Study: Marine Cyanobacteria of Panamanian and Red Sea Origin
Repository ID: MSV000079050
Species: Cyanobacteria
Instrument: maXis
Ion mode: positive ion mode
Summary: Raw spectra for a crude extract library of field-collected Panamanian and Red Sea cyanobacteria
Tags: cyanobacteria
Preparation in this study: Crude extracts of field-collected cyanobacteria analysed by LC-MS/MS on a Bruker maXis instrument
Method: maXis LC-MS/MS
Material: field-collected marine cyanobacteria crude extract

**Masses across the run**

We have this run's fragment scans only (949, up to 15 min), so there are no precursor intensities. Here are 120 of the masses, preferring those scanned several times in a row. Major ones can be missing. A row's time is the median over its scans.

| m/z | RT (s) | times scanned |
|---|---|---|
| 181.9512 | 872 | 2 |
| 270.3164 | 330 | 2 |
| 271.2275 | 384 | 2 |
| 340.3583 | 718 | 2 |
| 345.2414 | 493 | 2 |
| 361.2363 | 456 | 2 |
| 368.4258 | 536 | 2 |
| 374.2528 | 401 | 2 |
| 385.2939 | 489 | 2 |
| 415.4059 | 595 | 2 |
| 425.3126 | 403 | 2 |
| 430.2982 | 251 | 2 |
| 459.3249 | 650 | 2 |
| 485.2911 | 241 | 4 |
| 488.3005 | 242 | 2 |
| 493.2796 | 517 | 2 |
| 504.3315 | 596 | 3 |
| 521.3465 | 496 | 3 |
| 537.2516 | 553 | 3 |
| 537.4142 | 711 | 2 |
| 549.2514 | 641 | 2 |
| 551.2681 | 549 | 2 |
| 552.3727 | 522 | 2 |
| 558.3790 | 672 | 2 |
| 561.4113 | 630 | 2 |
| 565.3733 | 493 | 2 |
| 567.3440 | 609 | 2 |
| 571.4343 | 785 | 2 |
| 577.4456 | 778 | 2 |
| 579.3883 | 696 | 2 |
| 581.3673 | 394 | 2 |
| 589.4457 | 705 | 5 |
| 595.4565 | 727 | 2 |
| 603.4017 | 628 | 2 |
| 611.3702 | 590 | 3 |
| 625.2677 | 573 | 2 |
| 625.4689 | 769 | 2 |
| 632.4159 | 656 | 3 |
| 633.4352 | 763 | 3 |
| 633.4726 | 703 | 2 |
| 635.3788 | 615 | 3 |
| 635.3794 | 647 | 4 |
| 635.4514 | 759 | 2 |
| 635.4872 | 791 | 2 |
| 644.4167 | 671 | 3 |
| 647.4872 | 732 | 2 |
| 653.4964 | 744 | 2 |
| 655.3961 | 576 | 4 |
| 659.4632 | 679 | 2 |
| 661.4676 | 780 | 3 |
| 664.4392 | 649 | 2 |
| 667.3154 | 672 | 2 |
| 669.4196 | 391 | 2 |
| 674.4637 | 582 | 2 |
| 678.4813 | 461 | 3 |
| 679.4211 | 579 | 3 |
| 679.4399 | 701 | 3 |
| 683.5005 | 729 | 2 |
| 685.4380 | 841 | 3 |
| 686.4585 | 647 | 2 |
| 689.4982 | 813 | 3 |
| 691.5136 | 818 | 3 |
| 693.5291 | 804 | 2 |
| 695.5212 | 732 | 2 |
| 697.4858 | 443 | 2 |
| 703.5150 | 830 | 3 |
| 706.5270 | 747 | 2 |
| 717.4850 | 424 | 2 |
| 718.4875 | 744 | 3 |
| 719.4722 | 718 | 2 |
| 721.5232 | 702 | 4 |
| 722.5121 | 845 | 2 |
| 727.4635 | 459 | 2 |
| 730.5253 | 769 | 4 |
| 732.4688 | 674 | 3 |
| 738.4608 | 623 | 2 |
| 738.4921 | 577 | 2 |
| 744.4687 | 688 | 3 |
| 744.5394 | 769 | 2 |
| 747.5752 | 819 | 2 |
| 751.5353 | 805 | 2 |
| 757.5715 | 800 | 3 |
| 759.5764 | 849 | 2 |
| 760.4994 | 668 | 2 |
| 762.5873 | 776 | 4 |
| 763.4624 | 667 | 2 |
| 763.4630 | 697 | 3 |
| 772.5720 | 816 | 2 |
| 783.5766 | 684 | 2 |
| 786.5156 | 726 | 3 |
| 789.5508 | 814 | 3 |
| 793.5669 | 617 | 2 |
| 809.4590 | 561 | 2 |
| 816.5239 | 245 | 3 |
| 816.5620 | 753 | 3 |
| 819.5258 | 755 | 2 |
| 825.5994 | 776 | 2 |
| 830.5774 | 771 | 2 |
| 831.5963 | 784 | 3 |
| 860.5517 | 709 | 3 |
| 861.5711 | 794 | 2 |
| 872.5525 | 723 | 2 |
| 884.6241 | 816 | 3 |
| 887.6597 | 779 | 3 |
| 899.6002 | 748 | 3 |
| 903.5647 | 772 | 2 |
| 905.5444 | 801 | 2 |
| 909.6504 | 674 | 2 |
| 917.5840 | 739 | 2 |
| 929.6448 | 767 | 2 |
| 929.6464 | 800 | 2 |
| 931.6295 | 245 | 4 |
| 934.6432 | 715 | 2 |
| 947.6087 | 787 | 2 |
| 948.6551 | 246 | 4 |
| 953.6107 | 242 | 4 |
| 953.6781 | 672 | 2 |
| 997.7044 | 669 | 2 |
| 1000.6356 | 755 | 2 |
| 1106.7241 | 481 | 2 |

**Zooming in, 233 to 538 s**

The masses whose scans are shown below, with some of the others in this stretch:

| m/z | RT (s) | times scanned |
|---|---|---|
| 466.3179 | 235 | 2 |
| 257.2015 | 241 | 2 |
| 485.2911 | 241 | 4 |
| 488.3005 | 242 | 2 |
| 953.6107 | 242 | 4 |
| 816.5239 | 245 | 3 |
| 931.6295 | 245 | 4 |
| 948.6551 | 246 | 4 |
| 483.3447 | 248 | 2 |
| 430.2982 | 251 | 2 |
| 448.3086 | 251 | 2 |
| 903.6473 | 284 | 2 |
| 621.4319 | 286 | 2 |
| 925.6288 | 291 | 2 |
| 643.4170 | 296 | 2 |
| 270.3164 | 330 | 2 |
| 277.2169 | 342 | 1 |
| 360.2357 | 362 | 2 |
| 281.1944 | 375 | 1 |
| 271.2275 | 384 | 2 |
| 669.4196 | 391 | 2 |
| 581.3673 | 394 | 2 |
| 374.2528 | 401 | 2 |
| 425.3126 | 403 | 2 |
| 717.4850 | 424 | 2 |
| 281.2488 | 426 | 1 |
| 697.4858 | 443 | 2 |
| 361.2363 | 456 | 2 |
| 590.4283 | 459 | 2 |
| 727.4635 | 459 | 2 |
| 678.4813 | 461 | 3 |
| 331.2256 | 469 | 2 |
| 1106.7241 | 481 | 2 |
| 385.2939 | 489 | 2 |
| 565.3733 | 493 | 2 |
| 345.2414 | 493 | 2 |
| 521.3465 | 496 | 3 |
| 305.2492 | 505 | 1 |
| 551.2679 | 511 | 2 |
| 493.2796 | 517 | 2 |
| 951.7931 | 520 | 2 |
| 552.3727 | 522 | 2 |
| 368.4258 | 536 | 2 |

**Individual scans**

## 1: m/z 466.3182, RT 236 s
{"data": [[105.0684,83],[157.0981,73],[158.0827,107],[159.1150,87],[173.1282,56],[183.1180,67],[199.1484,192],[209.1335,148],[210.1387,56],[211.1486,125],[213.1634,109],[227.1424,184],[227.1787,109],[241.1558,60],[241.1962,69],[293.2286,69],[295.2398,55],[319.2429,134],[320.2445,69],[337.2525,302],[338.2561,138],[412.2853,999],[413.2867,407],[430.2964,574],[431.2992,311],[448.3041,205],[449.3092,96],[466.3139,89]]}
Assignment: [M+H]+ of C26H43NO6, probably glycocholic acid, CC(CCC(=O)NCC(=O)O)C1CCC2C3C(O)CC4CC(O)CCC4(C)C3CC(O)C12C. Likely class: Steroids and steroid derivatives.
Fragment ions: 105.0684 = C8H9+; 158.0827 = C7H12NO3+ (piece *C(C)CCC(=O)NCC(=O)O); 159.1150 = C12H15+; 183.1180 = C14H15+; 199.1484 = C15H19+; 209.1335 = C16H17+; 211.1486 = C16H19+; 213.1634 = C16H21+; 227.1424 = C16H19O+; 227.1787 = C17H23+; 241.1962 = C18H25+; 319.2429 = C24H31+; 320.2445 = C16H34NO5+; 337.2525 = C24H33O+; 412.2853 = C26H38NO3+ loss of 3 H2O; 430.2964 = C26H40NO4+ loss of 2 H2O; 448.3041 = C26H42NO5+ loss of H2O; 466.3139 = precursor
Candidates for C26H43NO6 [M+H]+, with the chance of each: 0.89 glycocholic acid, CC(CCC(=O)NCC(=O)O)C1CCC2C3C(O)CC4CC(O)CCC4(C)C3CC(O)C12C; 0.11 not listed

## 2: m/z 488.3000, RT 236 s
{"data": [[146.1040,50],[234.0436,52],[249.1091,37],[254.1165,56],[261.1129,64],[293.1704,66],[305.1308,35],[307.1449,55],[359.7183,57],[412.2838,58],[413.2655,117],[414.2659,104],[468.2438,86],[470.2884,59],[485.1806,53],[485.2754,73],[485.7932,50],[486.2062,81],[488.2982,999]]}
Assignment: Ion formula probably C26H43NNaO6+. Likely class: Steroids and steroid derivatives.
Fragment ions: 249.1091 = C12H18NaO4+; 293.1704 = C15H26NaO4+; 413.2655 = C24H38NaO4+ loss of C2H5NO2; 470.2884 = C26H41NNaO5+ loss of H2O; 488.2982 = precursor

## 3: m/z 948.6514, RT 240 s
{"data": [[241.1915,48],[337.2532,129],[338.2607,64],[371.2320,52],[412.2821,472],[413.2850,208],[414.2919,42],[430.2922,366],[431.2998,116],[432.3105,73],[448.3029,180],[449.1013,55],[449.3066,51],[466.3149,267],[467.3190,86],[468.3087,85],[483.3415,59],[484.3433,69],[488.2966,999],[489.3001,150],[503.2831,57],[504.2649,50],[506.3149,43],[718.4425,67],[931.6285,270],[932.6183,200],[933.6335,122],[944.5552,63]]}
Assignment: Ion formula probably C52H90N3O12+. This ion alone may not settle the call.
Fragment ions: 241.1915 = C13H25N2O2+; 337.2532 = C24H33O+; 338.2607 = C22H32N3+; 718.4425 = C35H64N3O12+; 931.6285 = C52H87N2O12+ loss of NH3; 932.6183 = C51H86N3O12+ loss of CH4

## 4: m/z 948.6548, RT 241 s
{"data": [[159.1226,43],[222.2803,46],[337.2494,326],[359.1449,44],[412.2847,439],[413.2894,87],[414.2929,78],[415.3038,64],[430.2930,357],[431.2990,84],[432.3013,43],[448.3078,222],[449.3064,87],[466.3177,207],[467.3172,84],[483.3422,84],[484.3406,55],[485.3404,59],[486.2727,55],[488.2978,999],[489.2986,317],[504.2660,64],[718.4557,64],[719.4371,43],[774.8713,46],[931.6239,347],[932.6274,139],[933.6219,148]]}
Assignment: Ion formula probably C52H90N3O12+. This ion alone may not settle the call.
Fragment ions: 432.3013 = C28H38N3O+; 448.3078 = C26H42NO5+; 719.4371 = C40H63O11+; 931.6239 = C52H87N2O12+ loss of NH3

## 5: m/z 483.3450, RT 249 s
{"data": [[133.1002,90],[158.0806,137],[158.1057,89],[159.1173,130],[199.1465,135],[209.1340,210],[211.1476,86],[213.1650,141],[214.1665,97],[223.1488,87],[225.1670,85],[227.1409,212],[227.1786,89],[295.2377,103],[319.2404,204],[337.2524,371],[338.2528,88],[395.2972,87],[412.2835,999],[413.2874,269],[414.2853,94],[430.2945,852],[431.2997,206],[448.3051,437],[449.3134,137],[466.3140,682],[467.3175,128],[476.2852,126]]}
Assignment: [M+NH4]+ of C26H43NO6: glycocholic acid, CC(CCC(=O)NCC(=O)O)C1CCC2C3C(O)CC4CC(O)CCC4(C)C3CC(O)C12C, or an isomer much like it. Likely class: Steroids and steroid derivatives.
Fragment ions: 133.1002 = C10H13+; 158.0806 = C7H12NO3+; 159.1173 = C12H15+; 209.1340 = C16H17+; 211.1476 = C16H19+; 213.1650 = C16H21+; 223.1488 = C17H19+; 227.1786 = C17H23+; 295.2377 = C17H31N2O2+; 412.2835 = C26H38NO3+; 430.2945 = C26H40NO4+ loss of 2 H2O + NH3; 448.3051 = C26H42NO5+ loss of H2O + NH3; 466.3140 = C26H44NO6+ loss of NH3
Candidates for C26H43NO6 [M+NH4]+, with the chance of each: 0.45 glycocholic acid, CC(CCC(=O)NCC(=O)O)C1CCC2C3C(O)CC4CC(O)CCC4(C)C3CC(O)C12C; 0.07 CC(CCC(=O)NCC(=O)O)C1CCC2C3(O)CCC4CC(O)CCC4(C)C3CC(O)C12C; 0.04 CC(CCC(=O)NCC(=O)O)C1CCC2C3CC(O)C4CC(O)CCC4(C)C3CC(O)C12C; 0.44 not listed

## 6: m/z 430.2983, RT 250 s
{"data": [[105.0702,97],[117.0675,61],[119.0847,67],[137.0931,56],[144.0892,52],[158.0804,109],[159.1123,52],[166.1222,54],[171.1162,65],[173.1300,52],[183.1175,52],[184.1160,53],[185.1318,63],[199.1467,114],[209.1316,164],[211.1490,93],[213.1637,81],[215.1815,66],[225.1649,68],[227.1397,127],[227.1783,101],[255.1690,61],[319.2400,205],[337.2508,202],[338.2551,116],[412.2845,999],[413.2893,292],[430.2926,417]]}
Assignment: Appears at about the same time as scan 5, and together they fit one molecule, C26H43NO6, as [M+NH4]+ there and [M+H-2H2O]+ here. [M+H-2H2O]+ of C26H43NO6, probably glycocholic acid, CC(CCC(=O)NCC(=O)O)C1CCC2C3C(O)CC4CC(O)CCC4(C)C3CC(O)C12C. Likely class: Steroids and steroid derivatives.
Fragment ions: 105.0702 = C8H9+; 119.0847 = C9H11+; 158.0804 = C7H12NO3+ (piece *C(C)CCC(=O)NCC(=O)O); 166.1222 = C10H16NO+; 171.1162 = C13H15+; 183.1175 = C14H15+; 185.1318 = C14H17+; 199.1467 = C15H19+; 209.1316 = C16H17+; 211.1490 = C16H19+; 213.1637 = C16H21+; 215.1815 = C16H23+; 225.1649 = C17H21+; 227.1783 = C17H23+; 319.2400 = C24H31+; 337.2508 = C24H33O+ loss of C2H7NO3; 412.2845 = C26H38NO3+ loss of H2O; 430.2926 = precursor
Candidates for C26H43NO6 [M+H-2H2O]+, with the chance of each: 0.73 glycocholic acid, CC(CCC(=O)NCC(=O)O)C1CCC2C3C(O)CC4CC(O)CCC4(C)C3CC(O)C12C; 0.03 CC(CCC(=O)NCC(=O)O)C1CCC2C3(O)CCC4CC(O)CCC4(C)C3CC(O)C12C; 0.24 not listed

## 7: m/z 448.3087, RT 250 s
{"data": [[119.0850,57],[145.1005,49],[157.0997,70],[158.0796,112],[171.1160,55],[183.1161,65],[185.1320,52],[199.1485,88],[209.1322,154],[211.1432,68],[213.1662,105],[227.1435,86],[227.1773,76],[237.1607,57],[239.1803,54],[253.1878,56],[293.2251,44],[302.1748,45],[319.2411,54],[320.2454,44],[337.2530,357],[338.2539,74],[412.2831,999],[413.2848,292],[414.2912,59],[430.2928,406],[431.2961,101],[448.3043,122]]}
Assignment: Appears at about the same time as scan 5, and the two masses fit one molecule, C26H43NO6, as [M+NH4]+ there and [M+H-H2O]+ here. [M+H-H2O]+ of C26H43NO6; best candidate, uncertain: glycocholic acid, CC(CCC(=O)NCC(=O)O)C1CCC2C3C(O)CC4CC(O)CCC4(C)C3CC(O)C12C. Likely class: Steroids and steroid derivatives.
Fragment ions: 119.0850 = C9H11+; 145.1005 = C11H13+; 157.0997 = C12H13+; 158.0796 = C7H12NO3+; 171.1160 = C13H15+; 183.1161 = C14H15+; 185.1320 = C14H17+; 199.1485 = C15H19+; 209.1322 = C16H17+; 213.1662 = C16H21+; 227.1435 = C16H19O+; 227.1773 = C17H23+; 239.1803 = C18H23+; 302.1748 = C18H24NO3+; 319.2411 = C24H31+; 320.2454 = C16H34NO5+; 337.2530 = C24H33O+; 412.2831 = C26H38NO3+ loss of 2 H2O; 430.2928 = C26H40NO4+ loss of H2O; 448.3043 = precursor
Candidates, with the chance of each: 0.62 glycocholic acid, CC(CCC(=O)NCC(=O)O)C1CCC2C3C(O)CC4CC(O)CCC4(C)C3CC(O)C12C as [M+H-H2O]+; 0.07 7-oxo-glycolithocholate, CC(CCC(=O)NCC(=O)O)C1CCC2C3C(=O)CC4CC(O)CCC4(C)C3CCC12C as [M+H]+; 0.31 not listed

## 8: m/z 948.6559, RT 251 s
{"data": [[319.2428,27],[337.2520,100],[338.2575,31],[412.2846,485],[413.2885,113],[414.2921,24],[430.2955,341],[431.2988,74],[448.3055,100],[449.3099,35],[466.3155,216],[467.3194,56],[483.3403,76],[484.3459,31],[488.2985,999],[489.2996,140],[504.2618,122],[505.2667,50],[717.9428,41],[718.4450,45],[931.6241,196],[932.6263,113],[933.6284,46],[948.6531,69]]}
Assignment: Elutes with scan 5, and the two masses fit one molecule, C26H43NO6, as [M+NH4]+ there and [2M+NH4]+ here. Likely glycocholic acid, CC(CCC(=O)NCC(=O)O)C1CCC2C3C(O)CC4CC(O)CCC4(C)C3CC(O)C12C or a close isomer (C26H43NO6, [2M+NH4]+). This ion alone may not settle the call.
Fragment ions: 931.6241 = C52H87N2O12+ loss of NH3; 932.6263 = C51H86N3O12+ loss of CH4; 948.6531 = precursor

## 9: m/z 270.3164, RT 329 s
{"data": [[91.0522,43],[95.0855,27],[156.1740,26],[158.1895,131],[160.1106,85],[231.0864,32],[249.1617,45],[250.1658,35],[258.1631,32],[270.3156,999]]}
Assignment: Ion formula probably C18H40N+.

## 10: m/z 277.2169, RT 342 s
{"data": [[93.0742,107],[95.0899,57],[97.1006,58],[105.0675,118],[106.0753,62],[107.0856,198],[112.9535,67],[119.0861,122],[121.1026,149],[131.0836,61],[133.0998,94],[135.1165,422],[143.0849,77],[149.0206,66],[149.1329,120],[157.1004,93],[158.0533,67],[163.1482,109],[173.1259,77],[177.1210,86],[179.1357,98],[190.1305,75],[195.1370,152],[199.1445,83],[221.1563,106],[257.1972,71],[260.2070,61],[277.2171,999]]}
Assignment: Ion formula probably C18H29O2+.
Fragment ions: 97.1006 = C7H13+; 107.0856 = C8H11+; 119.0861 = C9H11+; 121.1026 = C9H13+; 133.0998 = C10H13+; 135.1165 = C10H15+; 143.0849 = C11H11+; 149.1329 = C11H17+; 163.1482 = C12H19+; 195.1370 = C12H19O2+ loss of C6H10; 221.1563 = C14H21O2+ loss of C4H8; 277.2171 = precursor

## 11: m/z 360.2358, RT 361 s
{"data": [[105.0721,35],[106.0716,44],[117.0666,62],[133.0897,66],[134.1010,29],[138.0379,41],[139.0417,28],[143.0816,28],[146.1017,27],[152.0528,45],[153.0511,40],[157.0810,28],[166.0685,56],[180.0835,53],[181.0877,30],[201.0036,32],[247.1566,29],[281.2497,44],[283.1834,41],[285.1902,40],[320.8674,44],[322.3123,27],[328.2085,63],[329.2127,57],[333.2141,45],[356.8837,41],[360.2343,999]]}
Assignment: C22H34NOS+; most likely C22H33NOS as [M+H]+. No structure assigned.

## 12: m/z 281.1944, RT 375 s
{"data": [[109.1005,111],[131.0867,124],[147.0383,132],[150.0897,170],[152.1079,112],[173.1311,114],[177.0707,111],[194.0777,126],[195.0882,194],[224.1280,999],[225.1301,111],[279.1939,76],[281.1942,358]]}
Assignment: Ion formula probably C16H26NO3+. What was isolated is the M+1 isotope of that ion.

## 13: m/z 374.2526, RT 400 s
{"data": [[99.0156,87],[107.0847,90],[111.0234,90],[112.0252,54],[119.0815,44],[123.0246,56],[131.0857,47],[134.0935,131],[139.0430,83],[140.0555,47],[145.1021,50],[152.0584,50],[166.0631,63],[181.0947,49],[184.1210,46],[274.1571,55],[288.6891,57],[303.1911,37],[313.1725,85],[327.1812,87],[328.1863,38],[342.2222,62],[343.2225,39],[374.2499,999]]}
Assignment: Ion formula probably C23H36NOS+.

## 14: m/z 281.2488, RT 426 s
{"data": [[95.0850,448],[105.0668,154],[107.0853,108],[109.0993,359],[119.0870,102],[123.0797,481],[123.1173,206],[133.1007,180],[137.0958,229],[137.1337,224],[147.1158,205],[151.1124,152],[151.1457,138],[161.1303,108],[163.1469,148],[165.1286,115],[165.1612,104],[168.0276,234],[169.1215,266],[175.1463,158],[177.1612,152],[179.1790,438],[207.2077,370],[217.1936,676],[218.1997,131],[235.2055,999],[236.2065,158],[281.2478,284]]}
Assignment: A weak lead: FA 16:2 ethyl ester, C18H32O2, [M+H]+.
Fragment ions: 95.0850 = C7H11+; 107.0853 = C8H11+; 119.0870 = C9H11+; 123.0797 = C8H11O+; 123.1173 = C9H15+; 133.1007 = C10H13+; 137.0958 = C9H13O+; 137.1337 = C10H17+; 147.1158 = C11H15+; 151.1124 = C10H15O+; 163.1469 = C12H19+; 165.1286 = C11H17O+; 169.1215 = C10H17O2+; 179.1790 = C13H23+; 217.1936 = C16H25+; 235.2055 = C16H27O+ loss of C2H6O; 281.2478 = precursor

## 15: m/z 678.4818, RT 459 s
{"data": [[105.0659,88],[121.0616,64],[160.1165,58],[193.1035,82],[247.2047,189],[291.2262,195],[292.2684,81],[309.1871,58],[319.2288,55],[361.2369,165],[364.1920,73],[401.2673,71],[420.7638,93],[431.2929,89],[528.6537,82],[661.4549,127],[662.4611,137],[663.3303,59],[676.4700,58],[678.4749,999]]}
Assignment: Ion formula probably C35H68NO11+. This scan alone may not settle the call.
Fragment ions: 193.1035 = C15H13+; 247.2047 = C17H27O+; 309.1871 = C21H25O2+; 319.2288 = C20H31O3+; 361.2369 = C22H33O4+; 364.1920 = C23H26NO3+; 661.4549 = C35H65O11+ loss of NH3

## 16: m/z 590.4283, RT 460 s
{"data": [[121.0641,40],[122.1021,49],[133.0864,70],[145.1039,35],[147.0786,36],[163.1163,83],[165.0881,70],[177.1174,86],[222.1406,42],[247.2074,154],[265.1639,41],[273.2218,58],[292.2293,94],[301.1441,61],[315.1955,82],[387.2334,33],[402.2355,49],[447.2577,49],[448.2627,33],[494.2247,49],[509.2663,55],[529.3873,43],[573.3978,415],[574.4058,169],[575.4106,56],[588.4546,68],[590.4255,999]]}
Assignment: Ion formula probably C31H60NO9+. This scan alone may not settle the call.
Fragment ions: 121.0641 = C8H9O+; 147.0786 = C10H11O+; 247.2074 = C17H27O+; 265.1639 = C12H25O6+; 273.2218 = C19H29O+; 292.2293 = C18H30NO2+; 301.1441 = C18H21O4+; 315.1955 = C20H27O3+; 387.2334 = C20H35O7+; 447.2577 = C22H39O9+; 573.3978 = C31H57O9+ loss of NH3; 590.4255 = precursor

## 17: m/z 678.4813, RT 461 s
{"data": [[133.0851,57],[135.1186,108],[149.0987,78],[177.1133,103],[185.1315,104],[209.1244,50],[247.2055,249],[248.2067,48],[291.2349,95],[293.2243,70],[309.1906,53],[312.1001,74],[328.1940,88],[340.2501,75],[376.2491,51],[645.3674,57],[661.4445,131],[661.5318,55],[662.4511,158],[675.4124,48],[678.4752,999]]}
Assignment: Ion formula probably C35H68NO11+.
Fragment ions: 133.0851 = C6H13O3+; 135.1186 = C10H15+; 177.1133 = C8H17O4+; 185.1315 = C14H17+; 247.2055 = C17H27O+; 291.2349 = C19H31O2+; 293.2243 = C22H29+; 309.1906 = C14H29O7+; 340.2501 = C19H34NO4+; 661.4445 = C35H65O11+ loss of NH3; 662.4511 = C34H64NO11+ loss of CH4; 678.4752 = precursor

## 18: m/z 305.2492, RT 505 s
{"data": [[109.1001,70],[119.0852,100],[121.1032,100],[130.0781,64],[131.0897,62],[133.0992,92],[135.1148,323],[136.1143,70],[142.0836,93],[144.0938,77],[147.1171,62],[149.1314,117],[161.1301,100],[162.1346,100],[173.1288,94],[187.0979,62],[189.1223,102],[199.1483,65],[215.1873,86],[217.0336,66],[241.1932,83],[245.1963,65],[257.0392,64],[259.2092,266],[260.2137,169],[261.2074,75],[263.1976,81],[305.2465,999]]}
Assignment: Ion formula probably C20H33O2+.

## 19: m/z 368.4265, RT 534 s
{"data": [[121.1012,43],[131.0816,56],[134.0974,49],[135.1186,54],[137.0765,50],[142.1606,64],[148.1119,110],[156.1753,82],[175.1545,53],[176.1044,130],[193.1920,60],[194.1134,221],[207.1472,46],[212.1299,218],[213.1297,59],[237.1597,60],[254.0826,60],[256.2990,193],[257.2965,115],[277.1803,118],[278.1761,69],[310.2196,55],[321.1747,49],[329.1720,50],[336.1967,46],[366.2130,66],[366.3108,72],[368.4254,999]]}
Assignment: Ion formula probably C25H54N+.

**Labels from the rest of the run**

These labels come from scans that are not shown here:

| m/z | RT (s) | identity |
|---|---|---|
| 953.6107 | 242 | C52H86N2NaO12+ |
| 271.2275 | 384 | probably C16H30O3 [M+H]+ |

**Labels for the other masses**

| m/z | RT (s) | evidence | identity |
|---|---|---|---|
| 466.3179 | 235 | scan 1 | likely glycocholic acid, C26H43NO6 [M+H]+ |
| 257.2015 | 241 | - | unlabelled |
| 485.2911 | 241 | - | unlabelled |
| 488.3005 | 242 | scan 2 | tentatively C26H43NNaO6+ |
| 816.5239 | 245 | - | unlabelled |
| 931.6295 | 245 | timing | probably [2M+H]+ of the molecule that gives 483.3447 (glycocholic acid or an isomer) |
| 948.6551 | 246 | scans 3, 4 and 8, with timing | probably [2M+NH4]+ of the molecule that gives 483.3447 (glycocholic acid or an isomer) |
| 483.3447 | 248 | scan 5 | glycocholic acid or an isomer, C26H43NO6 [M+NH4]+ |
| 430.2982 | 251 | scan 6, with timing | probably [M+H-2H2O]+ of the molecule that gives 483.3447 (glycocholic acid or an isomer) |
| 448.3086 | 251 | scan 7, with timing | probably [M+H-H2O]+ of the molecule that gives 483.3447 (glycocholic acid or an isomer) |
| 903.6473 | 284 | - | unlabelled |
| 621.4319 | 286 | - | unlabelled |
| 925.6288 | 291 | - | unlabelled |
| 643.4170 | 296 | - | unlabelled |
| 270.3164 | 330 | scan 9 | tentatively C18H40N+ |
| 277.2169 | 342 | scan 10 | tentatively C18H29O2+ |
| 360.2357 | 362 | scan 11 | probably C22H33NOS [M+H]+ |
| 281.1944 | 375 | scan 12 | perhaps an isotope peak of C16H26NO3+ |
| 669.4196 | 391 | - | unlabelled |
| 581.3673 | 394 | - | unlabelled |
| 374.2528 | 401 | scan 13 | tentatively C23H36NOS+ |
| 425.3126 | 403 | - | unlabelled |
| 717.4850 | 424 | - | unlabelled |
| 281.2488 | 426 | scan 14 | tentatively FA 16:2 ethyl ester, C18H32O2 [M+H]+ |
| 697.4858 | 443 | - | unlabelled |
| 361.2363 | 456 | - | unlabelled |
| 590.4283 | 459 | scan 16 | tentatively C31H60NO9+ |
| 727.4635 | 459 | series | probably a PEG-type polymer or detergent, in a series 44.026 Da apart in neutral mass |
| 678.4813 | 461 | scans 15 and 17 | tentatively C35H68NO11+ |
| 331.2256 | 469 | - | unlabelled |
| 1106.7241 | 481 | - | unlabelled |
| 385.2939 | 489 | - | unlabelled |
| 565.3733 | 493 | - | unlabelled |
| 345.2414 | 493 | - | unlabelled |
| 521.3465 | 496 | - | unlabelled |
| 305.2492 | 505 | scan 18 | tentatively C20H33O2+ |
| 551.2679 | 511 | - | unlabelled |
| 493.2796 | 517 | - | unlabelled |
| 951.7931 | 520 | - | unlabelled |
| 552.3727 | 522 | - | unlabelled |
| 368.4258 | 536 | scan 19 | tentatively C25H54N+ |

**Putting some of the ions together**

- At 248 s, 5 masses probably come from one molecule, glycocholic acid or an isomer (C26H43NO6): 483.3447 [M+NH4]+, 448.3086 [M+H-H2O]+, 430.2982 [M+H-2H2O]+, 931.6295 [2M+H]+ and 948.6551 [2M+NH4]+.